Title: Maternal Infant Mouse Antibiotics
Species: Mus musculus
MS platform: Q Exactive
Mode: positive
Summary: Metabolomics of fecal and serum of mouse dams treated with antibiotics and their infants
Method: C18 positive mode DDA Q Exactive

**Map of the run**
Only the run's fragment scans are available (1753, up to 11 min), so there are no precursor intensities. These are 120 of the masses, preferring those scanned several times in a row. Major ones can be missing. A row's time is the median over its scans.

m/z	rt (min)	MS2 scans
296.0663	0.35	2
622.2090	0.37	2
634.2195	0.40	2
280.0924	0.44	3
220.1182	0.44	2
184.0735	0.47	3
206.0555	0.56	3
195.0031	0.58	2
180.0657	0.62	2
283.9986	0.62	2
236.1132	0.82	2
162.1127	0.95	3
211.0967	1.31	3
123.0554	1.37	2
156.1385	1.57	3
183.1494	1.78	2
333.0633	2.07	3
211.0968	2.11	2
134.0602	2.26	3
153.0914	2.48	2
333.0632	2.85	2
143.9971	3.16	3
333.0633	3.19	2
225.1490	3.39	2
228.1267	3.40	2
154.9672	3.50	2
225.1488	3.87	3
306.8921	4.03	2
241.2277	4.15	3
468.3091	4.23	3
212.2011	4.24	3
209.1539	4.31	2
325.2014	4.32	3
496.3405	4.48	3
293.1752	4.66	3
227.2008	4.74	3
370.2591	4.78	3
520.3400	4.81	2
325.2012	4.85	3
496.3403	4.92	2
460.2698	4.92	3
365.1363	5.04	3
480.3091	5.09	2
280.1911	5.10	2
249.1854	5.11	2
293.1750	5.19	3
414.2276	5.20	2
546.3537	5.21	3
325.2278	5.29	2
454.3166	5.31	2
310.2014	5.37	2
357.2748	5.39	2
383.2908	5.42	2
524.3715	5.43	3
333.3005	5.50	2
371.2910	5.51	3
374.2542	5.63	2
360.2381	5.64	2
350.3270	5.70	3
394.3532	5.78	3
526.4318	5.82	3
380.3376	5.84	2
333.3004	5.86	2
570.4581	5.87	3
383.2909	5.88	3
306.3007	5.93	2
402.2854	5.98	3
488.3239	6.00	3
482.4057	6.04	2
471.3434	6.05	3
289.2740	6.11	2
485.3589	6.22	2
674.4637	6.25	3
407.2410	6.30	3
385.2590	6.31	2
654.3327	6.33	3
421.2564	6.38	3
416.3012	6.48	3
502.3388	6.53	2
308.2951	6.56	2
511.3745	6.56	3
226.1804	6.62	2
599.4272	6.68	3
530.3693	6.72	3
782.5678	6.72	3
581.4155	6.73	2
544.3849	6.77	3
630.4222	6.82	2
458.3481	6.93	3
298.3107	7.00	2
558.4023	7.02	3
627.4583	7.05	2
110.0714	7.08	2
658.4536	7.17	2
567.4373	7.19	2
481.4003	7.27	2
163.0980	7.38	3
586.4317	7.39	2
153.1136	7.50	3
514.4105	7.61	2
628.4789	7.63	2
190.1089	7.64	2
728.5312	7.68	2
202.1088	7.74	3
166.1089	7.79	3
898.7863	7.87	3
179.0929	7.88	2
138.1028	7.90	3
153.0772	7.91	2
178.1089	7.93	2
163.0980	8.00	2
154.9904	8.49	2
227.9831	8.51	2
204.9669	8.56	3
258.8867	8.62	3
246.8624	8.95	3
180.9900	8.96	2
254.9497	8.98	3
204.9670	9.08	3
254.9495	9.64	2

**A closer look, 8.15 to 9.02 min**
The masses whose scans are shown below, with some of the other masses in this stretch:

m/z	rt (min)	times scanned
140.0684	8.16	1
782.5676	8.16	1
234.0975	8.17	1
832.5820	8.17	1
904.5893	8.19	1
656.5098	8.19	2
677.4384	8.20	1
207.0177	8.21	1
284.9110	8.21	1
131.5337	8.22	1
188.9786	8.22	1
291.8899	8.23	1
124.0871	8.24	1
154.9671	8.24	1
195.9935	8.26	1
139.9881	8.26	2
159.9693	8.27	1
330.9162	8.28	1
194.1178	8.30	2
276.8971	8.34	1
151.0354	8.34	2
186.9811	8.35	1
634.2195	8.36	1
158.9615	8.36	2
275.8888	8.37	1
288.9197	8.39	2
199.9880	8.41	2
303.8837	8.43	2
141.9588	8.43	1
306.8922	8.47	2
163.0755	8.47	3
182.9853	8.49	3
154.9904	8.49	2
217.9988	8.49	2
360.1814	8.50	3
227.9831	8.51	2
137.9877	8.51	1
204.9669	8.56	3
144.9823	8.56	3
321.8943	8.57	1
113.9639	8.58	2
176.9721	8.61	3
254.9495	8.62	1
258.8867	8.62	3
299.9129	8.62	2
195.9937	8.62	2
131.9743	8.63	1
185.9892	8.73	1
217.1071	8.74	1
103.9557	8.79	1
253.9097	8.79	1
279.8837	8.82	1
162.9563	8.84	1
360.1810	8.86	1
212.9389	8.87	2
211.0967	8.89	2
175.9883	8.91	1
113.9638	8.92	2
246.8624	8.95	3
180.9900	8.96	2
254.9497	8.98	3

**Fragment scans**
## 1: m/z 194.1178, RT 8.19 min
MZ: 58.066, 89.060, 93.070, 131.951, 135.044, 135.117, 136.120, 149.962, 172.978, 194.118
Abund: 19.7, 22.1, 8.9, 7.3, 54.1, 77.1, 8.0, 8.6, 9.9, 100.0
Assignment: Ion formula probably C11H16NO2+. (p = 0.80).
Peak assignments:
- 194.118 C11H16NO2+ precursor
- 135.117 C10H15+ (CHNO2 lost)
- 135.044 C8H7O2+ (C3H9N lost)
- 93.070 C7H9+
- 58.066 C3H8N+

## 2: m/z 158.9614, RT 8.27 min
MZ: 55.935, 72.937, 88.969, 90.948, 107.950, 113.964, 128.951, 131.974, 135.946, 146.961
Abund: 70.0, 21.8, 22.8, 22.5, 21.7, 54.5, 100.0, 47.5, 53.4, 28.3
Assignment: Reads as salt cluster ion. (p = 0.80)

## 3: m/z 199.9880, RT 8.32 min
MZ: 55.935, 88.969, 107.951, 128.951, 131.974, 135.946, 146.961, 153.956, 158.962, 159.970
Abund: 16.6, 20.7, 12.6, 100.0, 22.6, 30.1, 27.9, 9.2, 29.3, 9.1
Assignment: Reads as inorganic or metal-containing ion. (p = 0.80)

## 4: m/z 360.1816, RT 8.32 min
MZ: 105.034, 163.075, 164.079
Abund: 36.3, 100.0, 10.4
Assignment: [M+NH4]+ of C20H22O5; best candidate, uncertain: Di(propylene glycol) dibenzoate, CC(COCC(C)OC(=O)c1ccccc1)OC(=O)c1ccccc1. (p = 0.63). Likely class: Benzene and substituted derivatives.
Peak assignments:
- 163.075 C10H11O2+
- 105.034 C7H5O+
Candidates for C20H22O5 [M+NH4]+, with the chance of each:
- 0.63 Di(propylene glycol) dibenzoate, CC(COCC(C)OC(=O)c1ccccc1)OC(=O)c1ccccc1
- 0.14 2-(2-benzoyloxypropoxy)propyl benzoate, CC(COC(=O)c1ccccc1)OCC(C)OC(=O)c1ccccc1
- 0.06 2-(1-benzoyloxypropan-2-yloxy)propyl benzoate, CC(COC(=O)c1ccccc1)OC(C)COC(=O)c1ccccc1
- 0.04 3-(3-benzoyloxypropoxy)propyl benzoate, O=C(OCCCOCCCOC(=O)c1ccccc1)c1ccccc1
- 0.13 something else

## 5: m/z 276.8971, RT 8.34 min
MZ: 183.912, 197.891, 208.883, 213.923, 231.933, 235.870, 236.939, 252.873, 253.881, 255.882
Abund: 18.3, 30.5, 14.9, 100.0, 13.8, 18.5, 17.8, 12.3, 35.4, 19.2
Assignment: Reads as inorganic or metal-containing ion. (p = 0.80)

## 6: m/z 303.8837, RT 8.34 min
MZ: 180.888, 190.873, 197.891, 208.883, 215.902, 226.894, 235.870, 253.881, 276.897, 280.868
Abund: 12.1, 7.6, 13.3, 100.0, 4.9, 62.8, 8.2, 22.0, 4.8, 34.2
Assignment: Reads as inorganic or metal-containing ion. (p = 0.80)

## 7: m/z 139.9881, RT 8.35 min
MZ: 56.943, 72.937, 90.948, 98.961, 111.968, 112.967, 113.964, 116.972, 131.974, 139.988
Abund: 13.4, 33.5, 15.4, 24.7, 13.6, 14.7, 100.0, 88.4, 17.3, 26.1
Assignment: Reads as inorganic or metal-containing ion. (p = 0.80)

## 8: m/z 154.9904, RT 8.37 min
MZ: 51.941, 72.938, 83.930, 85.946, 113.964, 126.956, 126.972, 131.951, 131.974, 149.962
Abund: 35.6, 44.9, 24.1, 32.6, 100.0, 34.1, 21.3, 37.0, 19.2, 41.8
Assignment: Reads as inorganic or metal-containing ion. (p = 0.80)

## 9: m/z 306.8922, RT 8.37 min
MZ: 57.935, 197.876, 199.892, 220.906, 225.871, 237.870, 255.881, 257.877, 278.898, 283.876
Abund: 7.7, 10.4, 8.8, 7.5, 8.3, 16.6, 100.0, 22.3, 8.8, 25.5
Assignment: Reads as inorganic or metal-containing ion. (p = 0.80)

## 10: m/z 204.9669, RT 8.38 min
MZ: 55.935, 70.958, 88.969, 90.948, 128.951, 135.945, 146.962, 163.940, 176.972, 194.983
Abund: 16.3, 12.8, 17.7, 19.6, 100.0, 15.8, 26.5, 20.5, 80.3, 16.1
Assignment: Reads as inorganic or metal-containing ion. (p = 0.80)

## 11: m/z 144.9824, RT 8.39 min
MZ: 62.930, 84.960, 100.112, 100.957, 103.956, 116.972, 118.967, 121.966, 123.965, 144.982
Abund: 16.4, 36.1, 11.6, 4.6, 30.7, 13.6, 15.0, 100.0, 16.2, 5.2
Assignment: Reads as inorganic or metal-containing ion. (p = 0.80)

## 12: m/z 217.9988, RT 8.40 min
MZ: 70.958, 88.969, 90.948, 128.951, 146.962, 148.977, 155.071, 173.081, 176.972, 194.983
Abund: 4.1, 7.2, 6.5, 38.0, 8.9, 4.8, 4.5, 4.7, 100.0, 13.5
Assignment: Reads as inorganic or metal-containing ion. (p = 0.80)

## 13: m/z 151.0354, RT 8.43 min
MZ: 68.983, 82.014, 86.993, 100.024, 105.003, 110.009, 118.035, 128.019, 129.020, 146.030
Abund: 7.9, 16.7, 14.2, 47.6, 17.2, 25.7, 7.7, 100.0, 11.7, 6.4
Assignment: Likely magnesium adduct ion: MgC5H7N2O2+. (p = 0.79)

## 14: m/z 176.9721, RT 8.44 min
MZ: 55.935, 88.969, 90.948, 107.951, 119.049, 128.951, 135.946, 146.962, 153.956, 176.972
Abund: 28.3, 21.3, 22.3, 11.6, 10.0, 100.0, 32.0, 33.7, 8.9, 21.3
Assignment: Reads as inorganic or metal-containing ion. (p = 0.80)

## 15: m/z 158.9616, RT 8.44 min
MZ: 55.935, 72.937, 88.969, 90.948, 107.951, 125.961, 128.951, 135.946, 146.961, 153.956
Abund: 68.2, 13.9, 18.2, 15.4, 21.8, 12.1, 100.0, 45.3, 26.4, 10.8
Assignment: Reads as salt cluster ion. (p = 0.80)

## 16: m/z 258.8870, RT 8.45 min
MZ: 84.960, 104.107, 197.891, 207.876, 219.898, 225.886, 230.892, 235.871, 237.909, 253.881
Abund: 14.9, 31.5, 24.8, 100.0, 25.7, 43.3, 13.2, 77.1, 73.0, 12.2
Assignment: Reads as inorganic or metal-containing ion. (p = 0.80)

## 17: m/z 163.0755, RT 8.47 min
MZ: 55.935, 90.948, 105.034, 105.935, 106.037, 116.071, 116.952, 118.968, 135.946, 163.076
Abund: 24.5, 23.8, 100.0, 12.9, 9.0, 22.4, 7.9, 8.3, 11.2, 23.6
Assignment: Ion formula probably C10H11O2+. Possibly formed in the source. (p = 0.90).
Peak assignments:
- 163.076 C10H11O2+ precursor
- 105.034 C7H5O+ (C3H6O lost)

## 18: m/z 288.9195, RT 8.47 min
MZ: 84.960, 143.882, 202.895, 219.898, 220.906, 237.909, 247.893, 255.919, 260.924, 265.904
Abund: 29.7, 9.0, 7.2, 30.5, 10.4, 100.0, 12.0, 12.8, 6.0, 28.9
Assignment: Reads as inorganic or metal-containing ion. (p = 0.80)

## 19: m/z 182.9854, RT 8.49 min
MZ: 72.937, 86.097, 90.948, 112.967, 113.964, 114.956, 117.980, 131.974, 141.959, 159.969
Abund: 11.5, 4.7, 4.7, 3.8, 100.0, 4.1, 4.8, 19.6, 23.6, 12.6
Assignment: Reads as inorganic or metal-containing ion. (p = 0.80)

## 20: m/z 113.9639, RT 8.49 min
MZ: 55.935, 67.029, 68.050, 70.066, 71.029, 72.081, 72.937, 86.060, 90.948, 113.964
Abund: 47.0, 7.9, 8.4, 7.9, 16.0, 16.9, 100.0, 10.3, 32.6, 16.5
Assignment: Likely iron adduct ion: FeC2H4NO+. (p = 0.97)

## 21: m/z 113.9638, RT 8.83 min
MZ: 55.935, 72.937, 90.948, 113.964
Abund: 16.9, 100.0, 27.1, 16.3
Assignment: Reads as inorganic or metal-containing ion. (p = 0.80)

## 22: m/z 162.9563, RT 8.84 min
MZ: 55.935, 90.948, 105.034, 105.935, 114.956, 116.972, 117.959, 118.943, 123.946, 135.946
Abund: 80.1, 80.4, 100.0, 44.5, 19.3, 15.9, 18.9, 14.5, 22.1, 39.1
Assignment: Reads as inorganic or metal-containing ion. (p = 0.80)

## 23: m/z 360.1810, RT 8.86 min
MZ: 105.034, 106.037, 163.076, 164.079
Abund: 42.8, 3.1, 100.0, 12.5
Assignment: [M+NH4]+ of C20H22O5; best candidate, uncertain: Di(propylene glycol) dibenzoate, CC(COCC(C)OC(=O)c1ccccc1)OC(=O)c1ccccc1. (p = 0.63). Likely class: Benzene and substituted derivatives.
Peak assignments:
- 163.076 C10H11O2+
- 105.034 C7H5O+
Candidates for C20H22O5 [M+NH4]+, with the chance of each:
- 0.63 Di(propylene glycol) dibenzoate, CC(COCC(C)OC(=O)c1ccccc1)OC(=O)c1ccccc1
- 0.14 2-(2-benzoyloxypropoxy)propyl benzoate, CC(COC(=O)c1ccccc1)OCC(C)OC(=O)c1ccccc1
- 0.06 2-(1-benzoyloxypropan-2-yloxy)propyl benzoate, CC(COC(=O)c1ccccc1)OC(C)COC(=O)c1ccccc1
- 0.04 3-(3-benzoyloxypropoxy)propyl benzoate, O=C(OCCCOCCCOC(=O)c1ccccc1)c1ccccc1
- 0.13 something else

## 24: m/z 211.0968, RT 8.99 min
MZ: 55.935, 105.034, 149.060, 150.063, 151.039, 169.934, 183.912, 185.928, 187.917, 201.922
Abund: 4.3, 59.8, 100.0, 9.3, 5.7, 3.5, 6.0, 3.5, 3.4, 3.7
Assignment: Ion formula C11H15O4+; adduct and structure open. This ion alone may not settle the call. (p = 0.97).
Peak assignments:
- 151.039 C8H7O3+ (C3H8O lost)
- 149.060 C9H9O2+ (C2H6O2 lost)
- 105.034 C7H5O+

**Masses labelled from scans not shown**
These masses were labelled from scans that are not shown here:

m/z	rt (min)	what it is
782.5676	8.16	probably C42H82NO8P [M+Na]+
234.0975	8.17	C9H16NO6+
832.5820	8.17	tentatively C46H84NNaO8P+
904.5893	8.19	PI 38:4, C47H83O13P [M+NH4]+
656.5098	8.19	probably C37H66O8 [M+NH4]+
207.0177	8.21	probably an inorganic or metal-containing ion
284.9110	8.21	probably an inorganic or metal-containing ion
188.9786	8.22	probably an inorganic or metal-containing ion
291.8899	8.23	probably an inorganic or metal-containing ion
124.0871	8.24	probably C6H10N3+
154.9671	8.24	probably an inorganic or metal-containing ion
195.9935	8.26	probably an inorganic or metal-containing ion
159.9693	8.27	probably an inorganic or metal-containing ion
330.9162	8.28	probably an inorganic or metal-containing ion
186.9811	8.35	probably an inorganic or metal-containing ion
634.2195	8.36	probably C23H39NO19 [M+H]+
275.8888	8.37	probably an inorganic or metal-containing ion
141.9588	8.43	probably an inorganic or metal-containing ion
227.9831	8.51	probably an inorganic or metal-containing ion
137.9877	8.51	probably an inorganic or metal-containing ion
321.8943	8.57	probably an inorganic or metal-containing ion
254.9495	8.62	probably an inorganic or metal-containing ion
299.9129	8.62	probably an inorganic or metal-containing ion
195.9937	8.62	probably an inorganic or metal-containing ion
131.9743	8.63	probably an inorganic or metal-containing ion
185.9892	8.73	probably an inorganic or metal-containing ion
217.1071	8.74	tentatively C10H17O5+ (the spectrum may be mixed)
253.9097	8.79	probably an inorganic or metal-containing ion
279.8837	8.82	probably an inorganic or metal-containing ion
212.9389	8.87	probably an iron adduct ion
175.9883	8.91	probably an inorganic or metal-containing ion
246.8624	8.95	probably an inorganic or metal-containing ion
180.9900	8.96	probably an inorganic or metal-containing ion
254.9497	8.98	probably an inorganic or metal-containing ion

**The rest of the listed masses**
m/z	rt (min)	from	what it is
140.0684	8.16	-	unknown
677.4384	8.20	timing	probably [M+K]+ of the molecule that gives 656.5098 (C37H66O8)
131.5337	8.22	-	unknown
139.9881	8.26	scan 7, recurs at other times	probably an inorganic or metal-containing ion (perhaps background, or a peak's tail)
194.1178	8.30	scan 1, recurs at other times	tentatively C11H16NO2+ (perhaps background, or a peak's tail)
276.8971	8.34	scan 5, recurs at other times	probably an inorganic or metal-containing ion (perhaps background, or a peak's tail)
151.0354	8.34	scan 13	probably a magnesium adduct ion
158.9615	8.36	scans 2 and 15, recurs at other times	probably a salt cluster ion (perhaps background, or a peak's tail)
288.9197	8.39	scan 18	probably an inorganic or metal-containing ion
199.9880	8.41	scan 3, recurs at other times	probably an inorganic or metal-containing ion (perhaps background, or a peak's tail)
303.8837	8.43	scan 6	probably an inorganic or metal-containing ion
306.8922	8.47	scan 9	probably an inorganic or metal-containing ion
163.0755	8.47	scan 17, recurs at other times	tentatively C10H11O2+ (perhaps background, or a peak's tail)
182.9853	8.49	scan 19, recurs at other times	probably an inorganic or metal-containing ion (perhaps background, or a peak's tail)
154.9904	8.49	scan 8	probably an inorganic or metal-containing ion
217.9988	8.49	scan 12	probably an inorganic or metal-containing ion
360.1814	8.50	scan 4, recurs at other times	tentatively Di(propylene glycol) dibenzoate, C20H22O5 [M+NH4]+, usually a lab contaminant (perhaps background, or a peak's tail)
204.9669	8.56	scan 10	probably an inorganic or metal-containing ion
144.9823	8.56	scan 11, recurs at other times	probably an inorganic or metal-containing ion (perhaps background, or a peak's tail)
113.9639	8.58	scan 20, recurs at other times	probably an iron adduct ion (perhaps background, or a peak's tail)
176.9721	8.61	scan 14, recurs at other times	probably an inorganic or metal-containing ion (perhaps background, or a peak's tail)
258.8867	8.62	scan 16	probably an inorganic or metal-containing ion
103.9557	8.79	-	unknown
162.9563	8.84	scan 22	probably an inorganic or metal-containing ion
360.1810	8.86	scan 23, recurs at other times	tentatively Di(propylene glycol) dibenzoate, C20H22O5 [M+NH4]+, usually a lab contaminant (perhaps background, or a peak's tail)
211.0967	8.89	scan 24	probably C11H15O4+
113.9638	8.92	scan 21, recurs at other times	probably an inorganic or metal-containing ion (perhaps background, or a peak's tail)

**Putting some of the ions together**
- At 8.19 min, 2 masses probably come from one molecule, C37H66O8: 656.5098 [M+NH4]+ and 677.4384 [M+K]+.